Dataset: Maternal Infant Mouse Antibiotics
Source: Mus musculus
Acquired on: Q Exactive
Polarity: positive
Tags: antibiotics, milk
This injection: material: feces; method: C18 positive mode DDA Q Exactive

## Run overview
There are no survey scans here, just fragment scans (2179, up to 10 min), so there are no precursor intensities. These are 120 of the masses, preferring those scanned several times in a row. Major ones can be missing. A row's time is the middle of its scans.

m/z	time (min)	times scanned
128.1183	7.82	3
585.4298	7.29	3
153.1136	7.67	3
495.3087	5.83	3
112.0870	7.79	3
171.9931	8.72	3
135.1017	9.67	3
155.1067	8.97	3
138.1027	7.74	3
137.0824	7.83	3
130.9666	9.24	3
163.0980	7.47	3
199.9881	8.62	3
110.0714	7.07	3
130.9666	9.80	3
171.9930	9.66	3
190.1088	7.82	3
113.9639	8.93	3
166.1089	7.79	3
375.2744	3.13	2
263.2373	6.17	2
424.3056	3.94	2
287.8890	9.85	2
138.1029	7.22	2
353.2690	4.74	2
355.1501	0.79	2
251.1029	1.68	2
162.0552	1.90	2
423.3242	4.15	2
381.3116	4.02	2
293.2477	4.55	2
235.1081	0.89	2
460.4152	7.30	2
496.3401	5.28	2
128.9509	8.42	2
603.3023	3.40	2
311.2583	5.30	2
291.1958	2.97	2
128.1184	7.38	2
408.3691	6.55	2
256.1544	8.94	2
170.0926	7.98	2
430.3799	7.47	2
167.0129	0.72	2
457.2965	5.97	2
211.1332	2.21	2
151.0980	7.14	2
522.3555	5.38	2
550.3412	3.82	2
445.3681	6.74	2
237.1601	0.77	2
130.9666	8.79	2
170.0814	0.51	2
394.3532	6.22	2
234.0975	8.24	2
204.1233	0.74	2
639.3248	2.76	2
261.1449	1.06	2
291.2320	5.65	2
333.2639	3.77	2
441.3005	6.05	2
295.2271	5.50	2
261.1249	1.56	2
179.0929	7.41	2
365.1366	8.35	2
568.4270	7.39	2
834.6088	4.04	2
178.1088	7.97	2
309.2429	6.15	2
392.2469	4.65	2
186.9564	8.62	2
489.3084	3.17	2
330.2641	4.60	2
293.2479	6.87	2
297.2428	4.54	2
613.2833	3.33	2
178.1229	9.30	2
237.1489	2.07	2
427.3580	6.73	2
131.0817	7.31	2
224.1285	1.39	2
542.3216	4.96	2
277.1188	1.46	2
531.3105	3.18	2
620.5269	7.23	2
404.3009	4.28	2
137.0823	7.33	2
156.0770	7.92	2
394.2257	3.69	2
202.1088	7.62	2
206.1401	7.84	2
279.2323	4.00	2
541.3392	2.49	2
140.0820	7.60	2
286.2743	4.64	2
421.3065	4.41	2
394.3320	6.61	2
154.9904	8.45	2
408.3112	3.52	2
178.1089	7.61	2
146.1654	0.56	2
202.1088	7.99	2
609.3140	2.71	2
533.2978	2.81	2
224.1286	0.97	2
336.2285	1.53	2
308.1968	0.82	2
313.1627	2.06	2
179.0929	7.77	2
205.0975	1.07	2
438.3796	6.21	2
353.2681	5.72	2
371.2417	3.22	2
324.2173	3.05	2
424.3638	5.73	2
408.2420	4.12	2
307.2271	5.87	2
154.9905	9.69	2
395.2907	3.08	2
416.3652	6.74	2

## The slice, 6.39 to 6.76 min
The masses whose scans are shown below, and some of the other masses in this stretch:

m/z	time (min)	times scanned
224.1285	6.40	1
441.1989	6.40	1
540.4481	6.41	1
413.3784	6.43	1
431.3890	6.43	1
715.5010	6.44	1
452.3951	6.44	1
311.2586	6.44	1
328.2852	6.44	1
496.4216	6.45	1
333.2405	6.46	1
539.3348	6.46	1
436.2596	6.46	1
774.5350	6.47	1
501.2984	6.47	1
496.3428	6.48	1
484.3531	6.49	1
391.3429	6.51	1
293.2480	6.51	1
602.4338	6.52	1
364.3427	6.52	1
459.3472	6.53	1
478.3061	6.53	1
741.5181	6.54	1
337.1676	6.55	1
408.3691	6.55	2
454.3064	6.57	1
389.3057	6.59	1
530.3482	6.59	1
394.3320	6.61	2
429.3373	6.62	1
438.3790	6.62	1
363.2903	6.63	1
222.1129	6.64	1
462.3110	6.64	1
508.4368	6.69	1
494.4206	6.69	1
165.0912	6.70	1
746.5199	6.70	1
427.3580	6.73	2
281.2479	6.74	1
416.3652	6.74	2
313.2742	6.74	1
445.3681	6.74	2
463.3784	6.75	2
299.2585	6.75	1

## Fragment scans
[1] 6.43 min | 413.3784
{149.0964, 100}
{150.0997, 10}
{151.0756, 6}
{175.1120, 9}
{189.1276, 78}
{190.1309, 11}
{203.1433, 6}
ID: Tentatively alpha-Tocopherol, Cc1c(C)c2c(c(C)c1O)CCC(C)(CCCC(C)CCCC(C)CCCC(C)C)O2 or a related isomer (C29H50O2, [M+H-H2O]+). Class: Prenol lipids.
Annotated peaks:
149.0964 = C10H13O+
175.1120 = C12H15O+
189.1276 = C13H17O+
203.1433 = C14H19O+

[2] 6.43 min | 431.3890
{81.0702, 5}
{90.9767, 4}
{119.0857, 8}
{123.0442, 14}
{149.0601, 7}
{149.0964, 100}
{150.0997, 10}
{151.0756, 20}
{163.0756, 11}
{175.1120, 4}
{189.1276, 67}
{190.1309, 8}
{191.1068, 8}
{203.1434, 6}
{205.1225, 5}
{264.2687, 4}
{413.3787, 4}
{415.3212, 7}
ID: Comes out with scan 1, and the two masses fit one molecule, C29H50O2, as [M+H-H2O]+ there and [M+H]+ here. That would make the ion C29H51O2+.
Annotated peaks:
81.0702 = C6H9+
119.0857 = C9H11+
123.0442 = C7H7O2+
149.0601 = C9H9O2+
149.0964 = C10H13O+
151.0756 = C9H11O2+
163.0756 = C10H11O2+
175.1120 = C12H15O+
189.1276 = C13H17O+
191.1068 = C12H15O2+
203.1434 = C14H19O+
205.1225 = C13H17O2+
413.3787 = C29H49O+ loss of H2O

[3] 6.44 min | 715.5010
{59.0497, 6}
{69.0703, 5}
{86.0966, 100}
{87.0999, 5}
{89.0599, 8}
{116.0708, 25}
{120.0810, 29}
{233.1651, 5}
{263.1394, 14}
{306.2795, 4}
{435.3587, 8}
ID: C40H67N4O7+; most likely C40H66N4O7 as [M+H]+. No structure assigned. Class: Polypeptides.
Annotated peaks:
59.0497 = C3H7O+
69.0703 = C5H9+
86.0966 = C5H12N+
116.0708 = C5H10NO2+
120.0810 = C8H10N+
233.1651 = C14H21N2O+
263.1394 = C14H19N2O3+
306.2795 = C20H36NO+
435.3587 = C26H47N2O3+

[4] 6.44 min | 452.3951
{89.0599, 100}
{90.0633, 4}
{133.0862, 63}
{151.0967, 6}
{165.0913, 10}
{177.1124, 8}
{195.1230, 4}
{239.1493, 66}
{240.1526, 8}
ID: Likely CCCCCCCCCCCCCCOCCOCCOCCOCCOCCO or a close isomer (C24H50O6, [M+NH4]+). Class: Organooxygen compounds.
Annotated peaks:
151.0967 = C6H15O4+
165.0913 = C10H13O2+
195.1230 = C8H19O5+
239.1493 = C10H23O6+

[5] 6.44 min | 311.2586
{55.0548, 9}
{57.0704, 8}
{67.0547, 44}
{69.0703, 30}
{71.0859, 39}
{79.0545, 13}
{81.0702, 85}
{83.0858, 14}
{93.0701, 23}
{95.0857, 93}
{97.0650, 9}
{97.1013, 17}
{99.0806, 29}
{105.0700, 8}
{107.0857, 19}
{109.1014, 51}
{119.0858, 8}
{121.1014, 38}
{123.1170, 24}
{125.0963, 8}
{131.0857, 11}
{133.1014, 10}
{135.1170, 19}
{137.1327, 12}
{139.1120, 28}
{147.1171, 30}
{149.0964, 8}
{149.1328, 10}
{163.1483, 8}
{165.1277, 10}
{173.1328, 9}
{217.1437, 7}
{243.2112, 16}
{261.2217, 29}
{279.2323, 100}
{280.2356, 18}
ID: Ion formula C19H35O3+; adduct and structure open.
Annotated peaks:
55.0548 = C4H7+
57.0704 = C4H9+
67.0547 = C5H7+
69.0703 = C5H9+
71.0859 = C5H11+
79.0545 = C6H7+
81.0702 = C6H9+
83.0858 = C6H11+
93.0701 = C7H9+
95.0857 = C7H11+
97.0650 = C6H9O+
97.1013 = C7H13+
99.0806 = C6H11O+
105.0700 = C8H9+
107.0857 = C8H11+
109.1014 = C8H13+
119.0858 = C9H11+
123.1170 = C9H15+ loss of C10H20O3
125.0963 = C8H13O+ loss of C11H22O2
131.0857 = C10H11+
133.1014 = C10H13+
135.1170 = C10H15+ loss of C9H20O3
137.1327 = C10H17+ loss of C9H18O3
139.1120 = C9H15O+ loss of C10H20O2
147.1171 = C11H15+
149.0964 = C10H13O+
149.1328 = C11H17+ loss of C8H18O3
163.1483 = C12H19+ loss of C7H16O3
165.1277 = C11H17O+ loss of C8H18O2
243.2112 = C18H27+
261.2217 = C18H29O+
279.2323 = C18H31O2+ loss of CH4O

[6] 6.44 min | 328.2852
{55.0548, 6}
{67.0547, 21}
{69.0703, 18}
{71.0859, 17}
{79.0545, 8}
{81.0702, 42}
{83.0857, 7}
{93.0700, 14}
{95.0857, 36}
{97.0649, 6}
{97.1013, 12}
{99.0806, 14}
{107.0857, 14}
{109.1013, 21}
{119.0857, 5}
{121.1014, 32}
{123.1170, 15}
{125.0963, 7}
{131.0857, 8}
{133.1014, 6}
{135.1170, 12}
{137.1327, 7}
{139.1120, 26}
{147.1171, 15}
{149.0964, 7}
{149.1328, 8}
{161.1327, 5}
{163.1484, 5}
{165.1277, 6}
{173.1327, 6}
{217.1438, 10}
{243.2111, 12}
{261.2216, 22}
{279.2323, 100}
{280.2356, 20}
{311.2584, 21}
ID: Tentatively the lipid FA 18:2;O methyl ester (C19H34O3, [M+NH4]+).
Annotated peaks:
55.0548 = C4H7+
67.0547 = C5H7+
69.0703 = C5H9+
71.0859 = C5H11+
79.0545 = C6H7+
81.0702 = C6H9+
83.0857 = C6H11+
93.0700 = C7H9+
95.0857 = C7H11+
97.0649 = C6H9O+
97.1013 = C7H13+
99.0806 = C6H11O+
107.0857 = C8H11+
109.1013 = C8H13+
119.0857 = C9H11+
123.1170 = C9H15+
125.0963 = C8H13O+
131.0857 = C10H11+
133.1014 = C10H13+
135.1170 = C10H15+
137.1327 = C10H17+ loss of C9H21NO3
139.1120 = C9H15O+ loss of C10H23NO2
147.1171 = C11H15+
149.0964 = C10H13O+
149.1328 = C11H17+
161.1327 = C12H17+
163.1484 = C12H19+
165.1277 = C11H17O+
173.1327 = C13H17+
243.2111 = C18H27+
261.2216 = C18H29O+
279.2323 = C18H31O2+
311.2584 = C19H35O3+ loss of NH3

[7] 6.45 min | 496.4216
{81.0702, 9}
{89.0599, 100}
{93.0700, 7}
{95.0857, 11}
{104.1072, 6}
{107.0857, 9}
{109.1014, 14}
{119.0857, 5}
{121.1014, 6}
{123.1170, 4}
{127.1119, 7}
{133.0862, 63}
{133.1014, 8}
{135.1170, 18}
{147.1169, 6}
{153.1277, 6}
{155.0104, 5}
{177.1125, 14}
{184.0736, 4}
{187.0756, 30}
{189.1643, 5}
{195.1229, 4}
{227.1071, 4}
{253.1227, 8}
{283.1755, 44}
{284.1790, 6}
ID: C26H58NO7+; most likely C26H54O7 as [M+NH4]+. No structure assigned. A better scan would help confirm this.
Annotated peaks:
81.0702 = C6H9+
93.0700 = C7H9+
95.0857 = C7H11+
107.0857 = C8H11+
109.1014 = C8H13+
119.0857 = C9H11+
123.1170 = C9H15+
127.1119 = C8H15O+
133.1014 = C10H13+
135.1170 = C10H15+
147.1169 = C11H15+
153.1277 = C10H17O+
189.1643 = C14H21+
195.1229 = C8H19O5+
283.1755 = C12H27O7+
Candidates for C26H54O7 [M+NH4]+, with the chance of each:
3,6,9,12,15,18-Hexaoxadotriacontan-1-ol, CCCCCCCCCCCCCCOCCOCCOCCOCCOCCOCCO, p=0.28
CCCCCCCCCCCCC(C)OCCOCCOCCOCCOCCOCCO (in silico), p=0.05
something else, p=0.67

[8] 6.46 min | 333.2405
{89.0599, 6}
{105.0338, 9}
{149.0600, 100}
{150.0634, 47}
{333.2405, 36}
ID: Appears at about the same time as scan 6, and together they fit one molecule, C19H34O3, as [M+NH4]+ there and [M+Na]+ here. That would make the ion C19H34NaO3+.

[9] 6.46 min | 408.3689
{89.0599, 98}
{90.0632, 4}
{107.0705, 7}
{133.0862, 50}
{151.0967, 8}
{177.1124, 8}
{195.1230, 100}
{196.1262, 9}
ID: Tentatively 2-[2-[2-(2-tetradecoxyethoxy)ethoxy]ethoxy]ethanol, CCCCCCCCCCCCCCOCCOCCOCCOCCO or a related isomer (C22H46O5, [M+NH4]+). Class: Organooxygen compounds.
Annotated peaks:
107.0705 = C4H11O3+
151.0967 = C6H15O4+
195.1230 = C8H19O5+

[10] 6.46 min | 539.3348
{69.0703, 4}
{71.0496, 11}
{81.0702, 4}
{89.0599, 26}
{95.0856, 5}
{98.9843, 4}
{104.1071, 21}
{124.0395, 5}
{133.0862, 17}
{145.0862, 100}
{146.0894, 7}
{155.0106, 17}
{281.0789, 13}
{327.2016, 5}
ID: Tentative composition C26H52O9P+.
Annotated peaks:
69.0703 = C5H9+
71.0496 = C4H7O+
81.0702 = C6H9+
89.0599 = C4H9O2+
95.0856 = C7H11+
98.9843 = H4O4P+
133.0862 = C6H13O3+
145.0862 = C7H13O3+
155.0106 = C3H8O5P+
281.0789 = C10H18O7P+

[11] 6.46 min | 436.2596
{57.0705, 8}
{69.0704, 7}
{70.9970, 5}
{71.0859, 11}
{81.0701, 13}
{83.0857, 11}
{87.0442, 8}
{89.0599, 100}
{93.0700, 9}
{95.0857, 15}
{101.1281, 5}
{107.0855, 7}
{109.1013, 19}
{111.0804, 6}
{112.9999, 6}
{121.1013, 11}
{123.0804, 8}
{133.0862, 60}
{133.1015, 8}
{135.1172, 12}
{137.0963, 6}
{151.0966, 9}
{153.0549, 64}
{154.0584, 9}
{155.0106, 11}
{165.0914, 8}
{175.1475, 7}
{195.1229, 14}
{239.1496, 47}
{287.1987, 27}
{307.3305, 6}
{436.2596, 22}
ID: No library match. No formula scored well. Small ions: 165.0914 C10H13O2+, 153.0549 C8H9O3+, 151.0966 C6H15O4+, 137.0963 C9H13O+, 135.1172 C10H15+, 133.1015 C10H13+, 133.0862 C6H13O3+, 123.0804 C8H11O+, 111.0804 C7H11O+, 109.1013 C8H13+, 107.0855 C8H11+, 95.0857 C7H11+, 93.0700 C7H9+, 89.0599 C4H9O2+, 87.0442 C4H7O2+, 83.0857 C6H11+, 81.0701 C6H9+, 71.0859 C5H11+, 69.0704 C5H9+, 57.0705 C4H9+.

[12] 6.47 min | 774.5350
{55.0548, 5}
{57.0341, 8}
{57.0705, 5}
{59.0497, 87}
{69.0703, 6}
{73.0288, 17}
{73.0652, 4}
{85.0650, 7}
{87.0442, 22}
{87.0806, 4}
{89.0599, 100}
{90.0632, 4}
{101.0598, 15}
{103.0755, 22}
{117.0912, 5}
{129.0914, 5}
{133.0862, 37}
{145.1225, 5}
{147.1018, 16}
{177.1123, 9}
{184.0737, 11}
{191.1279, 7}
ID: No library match. No formula scored well. Small ions: 147.1018 C7H15O3+, 133.0862 C6H13O3+, 129.0914 C7H13O2+, 103.0755 C5H11O2+, 101.0598 C5H9O2+, 89.0599 C4H9O2+, 87.0442 C4H7O2+, 85.0650 C5H9O+, 73.0288 C3H5O2+, 69.0703 C5H9+, 59.0497 C3H7O+, 57.0341 C3H5O+, 55.0548 C4H7+.

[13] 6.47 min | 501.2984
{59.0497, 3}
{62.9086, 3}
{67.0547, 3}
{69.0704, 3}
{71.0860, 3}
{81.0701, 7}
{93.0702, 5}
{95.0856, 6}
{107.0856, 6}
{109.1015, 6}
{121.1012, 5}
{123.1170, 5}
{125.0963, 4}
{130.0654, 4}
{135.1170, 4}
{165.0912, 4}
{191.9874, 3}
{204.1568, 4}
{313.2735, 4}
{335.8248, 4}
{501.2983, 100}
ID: C31H42NaO4+; most likely C31H42O4 as [M+Na]+. No structure assigned. This ion alone may not settle the call.
Annotated peaks:
59.0497 = C3H7O+
67.0547 = C5H7+
69.0704 = C5H9+
71.0860 = C5H11+
81.0701 = C6H9+
93.0702 = C7H9+
95.0856 = C7H11+
107.0856 = C8H11+
109.1015 = C8H13+
123.1170 = C9H15+
125.0963 = C8H13O+
135.1170 = C10H15+
165.0912 = C10H13O2+
313.2735 = C19H37O3+ loss of C12H5NaO
501.2983 = precursor

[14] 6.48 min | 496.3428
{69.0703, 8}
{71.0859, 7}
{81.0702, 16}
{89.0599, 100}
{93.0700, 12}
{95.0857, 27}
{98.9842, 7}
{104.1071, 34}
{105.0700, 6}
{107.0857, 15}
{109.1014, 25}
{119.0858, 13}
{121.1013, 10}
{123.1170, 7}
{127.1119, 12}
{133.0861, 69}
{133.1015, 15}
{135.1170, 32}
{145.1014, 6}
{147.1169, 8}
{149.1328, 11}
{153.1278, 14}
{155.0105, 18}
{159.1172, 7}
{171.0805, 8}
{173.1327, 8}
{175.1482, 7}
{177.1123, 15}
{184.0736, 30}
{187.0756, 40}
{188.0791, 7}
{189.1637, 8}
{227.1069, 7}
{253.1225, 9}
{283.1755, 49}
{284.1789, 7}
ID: Comes out with scan 13, and together they fit one molecule, C31H42O4, as [M+Na]+ there and [M+NH4]+ here. That would make the ion C31H46NO4+.
Annotated peaks:
69.0703 = C5H9+
71.0859 = C5H11+
81.0702 = C6H9+
93.0700 = C7H9+
95.0857 = C7H11+
105.0700 = C8H9+
107.0857 = C8H11+
109.1014 = C8H13+
119.0858 = C9H11+
123.1170 = C9H15+
127.1119 = C8H15O+
133.1015 = C10H13+
135.1170 = C10H15+
145.1014 = C11H13+
147.1169 = C11H15+
149.1328 = C11H17+
153.1278 = C10H17O+
159.1172 = C12H15+
171.0805 = C12H11O+
173.1327 = C13H17+
175.1482 = C13H19+
187.0756 = C12H11O2+
189.1637 = C14H21+
227.1069 = C15H15O2+
253.1225 = C17H17O2+

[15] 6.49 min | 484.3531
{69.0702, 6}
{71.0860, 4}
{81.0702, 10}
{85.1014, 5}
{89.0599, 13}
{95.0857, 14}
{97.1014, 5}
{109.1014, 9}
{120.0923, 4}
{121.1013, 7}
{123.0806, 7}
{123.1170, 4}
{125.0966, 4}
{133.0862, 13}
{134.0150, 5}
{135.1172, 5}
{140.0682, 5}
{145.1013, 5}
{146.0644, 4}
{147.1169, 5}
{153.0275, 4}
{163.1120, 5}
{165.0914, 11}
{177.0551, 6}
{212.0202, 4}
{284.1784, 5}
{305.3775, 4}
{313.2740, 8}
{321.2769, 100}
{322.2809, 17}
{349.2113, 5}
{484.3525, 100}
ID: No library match. No formula scored well. Small ions: 165.0914 C10H13O2+, 163.1120 C11H15O+, 147.1169 C11H15+, 145.1013 C11H13+, 135.1172 C10H15+, 133.0862 C6H13O3+, 123.0806 C8H11O+, 109.1014 C8H13+, 95.0857 C7H11+, 89.0599 C4H9O2+, 81.0702 C6H9+, 69.0702 C5H9+.

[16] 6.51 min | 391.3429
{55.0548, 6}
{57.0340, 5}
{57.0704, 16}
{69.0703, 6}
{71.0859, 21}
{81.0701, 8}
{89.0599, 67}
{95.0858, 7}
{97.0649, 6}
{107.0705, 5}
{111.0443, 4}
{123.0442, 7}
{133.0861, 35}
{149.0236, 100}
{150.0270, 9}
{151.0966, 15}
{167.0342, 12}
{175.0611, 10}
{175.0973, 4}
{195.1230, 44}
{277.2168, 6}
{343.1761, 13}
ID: Elutes with scan 9, and together they fit one molecule, C22H46O5, as [M+NH4]+ there and [M+H]+ here. That would make the ion C22H47O5+.
Annotated peaks:
55.0548 = C4H7+
57.0340 = C3H5O+
57.0704 = C4H9+
69.0703 = C5H9+
71.0859 = C5H11+
81.0701 = C6H9+
95.0858 = C7H11+
97.0649 = C6H9O+
107.0705 = C4H11O3+
111.0443 = C6H7O2+
151.0966 = C6H15O4+
175.0973 = C8H15O4+
195.1230 = C8H19O5+ loss of C14H28

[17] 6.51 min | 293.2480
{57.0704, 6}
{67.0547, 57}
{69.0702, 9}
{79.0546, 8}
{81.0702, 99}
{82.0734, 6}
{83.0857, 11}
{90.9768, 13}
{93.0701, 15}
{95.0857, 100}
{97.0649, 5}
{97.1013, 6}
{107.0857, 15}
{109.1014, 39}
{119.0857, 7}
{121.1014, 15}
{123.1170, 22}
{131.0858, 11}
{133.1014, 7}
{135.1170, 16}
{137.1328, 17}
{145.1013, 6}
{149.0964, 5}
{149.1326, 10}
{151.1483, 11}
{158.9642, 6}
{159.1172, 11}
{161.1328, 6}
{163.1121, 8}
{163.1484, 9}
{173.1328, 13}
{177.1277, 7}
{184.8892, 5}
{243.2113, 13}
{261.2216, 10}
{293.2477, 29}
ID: Comes out with scan 6, and together they fit one molecule, C19H34O3, as [M+NH4]+ there and [M+H-H2O]+ here. Going by this scan only: Tentatively the lipid FA 18:3 methyl ester (C19H32O2, [M+H]+).
Annotated peaks:
57.0704 = C4H9+
67.0547 = C5H7+
69.0702 = C5H9+
79.0546 = C6H7+
81.0702 = C6H9+
83.0857 = C6H11+
93.0701 = C7H9+
95.0857 = C7H11+ loss of C12H22O2
97.0649 = C6H9O+ loss of C13H24O
97.1013 = C7H13+ loss of C12H20O2
107.0857 = C8H11+ loss of C11H22O2
109.1014 = C8H13+ loss of C11H20O2
119.0857 = C9H11+ loss of C10H22O2
123.1170 = C9H15+ loss of C10H18O2
131.0858 = C10H11+
133.1014 = C10H13+ loss of C9H20O2
135.1170 = C10H15+ loss of C9H18O2
137.1328 = C10H17+ loss of C9H16O2
145.1013 = C11H13+
149.0964 = C10H13O+ loss of C9H20O
149.1326 = C11H17+ loss of C8H16O2
151.1483 = C11H19+ loss of C8H14O2
159.1172 = C12H15+
161.1328 = C12H17+ loss of C7H16O2
163.1121 = C11H15O+ loss of C8H18O
163.1484 = C12H19+ loss of C7H14O2
177.1277 = C12H17O+ loss of C7H16O
243.2113 = C18H27+
261.2216 = C18H29O+ loss of CH4O
293.2477 = precursor

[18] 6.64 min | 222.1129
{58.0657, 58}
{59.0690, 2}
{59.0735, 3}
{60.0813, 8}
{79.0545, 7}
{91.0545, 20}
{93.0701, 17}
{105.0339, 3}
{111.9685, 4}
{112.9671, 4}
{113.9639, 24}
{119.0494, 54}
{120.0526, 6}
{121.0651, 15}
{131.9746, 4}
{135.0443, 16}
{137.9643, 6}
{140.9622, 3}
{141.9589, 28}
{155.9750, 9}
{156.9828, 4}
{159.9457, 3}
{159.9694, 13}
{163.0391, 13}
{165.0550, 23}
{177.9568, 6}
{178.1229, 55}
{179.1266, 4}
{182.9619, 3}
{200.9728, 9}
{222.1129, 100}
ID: Ion formula C12H16NO3+; adduct and structure open.
Annotated peaks:
58.0657 = C3H8N+ loss of C9H8O3
60.0813 = C3H10N+ loss of C9H6O3
79.0545 = C6H7+ loss of C6H9NO3
91.0545 = C7H7+ loss of C5H9NO3
93.0701 = C7H9+ loss of C5H7NO3
105.0339 = C7H5O+ loss of C5H11NO2
119.0494 = C8H7O+ loss of C4H9NO2
121.0651 = C8H9O+ loss of C4H7NO2
135.0443 = C8H7O2+ loss of C4H9NO
163.0391 = C9H7O3+ loss of C3H9N
165.0550 = C9H9O3+ loss of C3H7N
178.1229 = C11H16NO+ loss of CO2
222.1129 = precursor

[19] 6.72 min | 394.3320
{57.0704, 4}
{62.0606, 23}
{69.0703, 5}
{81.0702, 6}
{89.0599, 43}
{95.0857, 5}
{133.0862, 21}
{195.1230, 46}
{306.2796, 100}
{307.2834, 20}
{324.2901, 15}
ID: Ion formula C24H44NO3+; adduct and structure open.
Annotated peaks:
57.0704 = C4H9+
62.0606 = C2H8NO+
69.0703 = C5H9+
81.0702 = C6H9+
95.0857 = C7H11+
306.2796 = C20H36NO+ loss of C4H8O2
324.2901 = C20H38NO2+ loss of C4H6O

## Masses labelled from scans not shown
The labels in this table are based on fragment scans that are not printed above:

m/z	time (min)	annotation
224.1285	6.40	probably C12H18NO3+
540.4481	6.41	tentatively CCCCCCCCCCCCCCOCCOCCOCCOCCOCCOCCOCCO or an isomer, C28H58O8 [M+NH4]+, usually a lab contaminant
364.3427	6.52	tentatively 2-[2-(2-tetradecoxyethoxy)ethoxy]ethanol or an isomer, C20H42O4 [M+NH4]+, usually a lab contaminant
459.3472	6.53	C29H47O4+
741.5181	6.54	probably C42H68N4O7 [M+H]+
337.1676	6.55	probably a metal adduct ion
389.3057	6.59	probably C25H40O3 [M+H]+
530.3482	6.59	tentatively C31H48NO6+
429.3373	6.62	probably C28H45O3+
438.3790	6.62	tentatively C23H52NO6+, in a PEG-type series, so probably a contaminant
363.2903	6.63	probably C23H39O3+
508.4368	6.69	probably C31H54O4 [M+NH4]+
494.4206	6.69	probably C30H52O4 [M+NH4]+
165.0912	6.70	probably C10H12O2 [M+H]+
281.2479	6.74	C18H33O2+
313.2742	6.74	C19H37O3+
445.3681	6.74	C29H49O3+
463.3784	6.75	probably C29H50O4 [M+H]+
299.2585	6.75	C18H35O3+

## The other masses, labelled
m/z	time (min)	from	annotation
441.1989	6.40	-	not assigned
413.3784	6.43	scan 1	tentatively alpha-Tocopherol or an isomer, C29H50O2 [M+H-H2O]+
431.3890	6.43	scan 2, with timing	probably [M+H]+ of the molecule that gives 413.3784 (tentatively alpha-Tocopherol or an isomer)
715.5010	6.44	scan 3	probably C40H66N4O7 [M+H]+
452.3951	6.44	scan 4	likely CCCCCCCCCCCCCCOCCOCCOCCOCCOCCO or an isomer, C24H50O6 [M+NH4]+, usually a lab contaminant
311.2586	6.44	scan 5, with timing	probably [M+H]+ of the molecule that gives 328.2852 (tentatively FA 18:2;O methyl ester)
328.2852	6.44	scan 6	tentatively FA 18:2;O methyl ester, C19H34O3 [M+NH4]+
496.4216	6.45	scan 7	probably C26H54O7 [M+NH4]+, in a PEG-type series, so probably a contaminant
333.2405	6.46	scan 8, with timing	probably [M+Na]+ of the molecule that gives 328.2852 (tentatively FA 18:2;O methyl ester)
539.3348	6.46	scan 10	tentatively C26H52O9P+
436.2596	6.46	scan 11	not assigned
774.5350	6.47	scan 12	not assigned
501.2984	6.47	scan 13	probably C31H42O4 [M+Na]+
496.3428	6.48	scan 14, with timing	probably [M+NH4]+ of the molecule that gives 501.2984 (C31H42O4)
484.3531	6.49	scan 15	not assigned
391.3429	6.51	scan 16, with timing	probably [M+H]+ of the molecule that gives 408.3691 (C22H46O5), usually a lab contaminant
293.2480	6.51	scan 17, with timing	tentatively FA 18:3 methyl ester, C19H32O2 [M+H]+, though it may just be [M+H-H2O]+ of the molecule that gives 328.2852 (tentatively FA 18:2;O methyl ester)
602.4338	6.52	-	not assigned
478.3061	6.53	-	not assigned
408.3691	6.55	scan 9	tentatively 2-[2-[2-(2-tetradecoxyethoxy)ethoxy]ethoxy]ethanol or an isomer, C22H46O5 [M+NH4]+, usually a lab contaminant
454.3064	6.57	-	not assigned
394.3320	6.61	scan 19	C24H44NO3+
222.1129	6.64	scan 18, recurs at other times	C12H16NO3+ (perhaps background, or a peak's tail)
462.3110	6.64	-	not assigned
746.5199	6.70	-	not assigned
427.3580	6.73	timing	probably [M+H-2H2O]+ of the molecule that gives 463.3784 (C29H50O4)
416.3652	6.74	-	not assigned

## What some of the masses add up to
- At 6.43 min, 2 masses probably come from one molecule, tentatively alpha-Tocopherol or an isomer (C29H50O2): 413.3784 [M+H-H2O]+ and 431.3890 [M+H]+.
- At 6.44 min, 3 masses probably come from one molecule, tentatively FA 18:2;O methyl ester (C19H34O3): 328.2852 [M+NH4]+, 311.2586 [M+H]+ and 333.2405 [M+Na]+.
- At 6.47 min, 2 masses probably come from one molecule, C31H42O4: 501.2984 [M+Na]+ and 496.3428 [M+NH4]+.
- At 6.55 min, 2 masses probably come from one molecule, tentatively 2-[2-[2-(2-tetradecoxyethoxy)ethoxy]ethoxy]ethanol or an isomer (C22H46O5), usually a lab contaminant: 408.3691 [M+NH4]+ and 391.3429 [M+H]+.
- At 6.75 min, 2 masses probably come from one molecule, C29H50O4: 463.3784 [M+H]+ and 427.3580 [M+H-2H2O]+.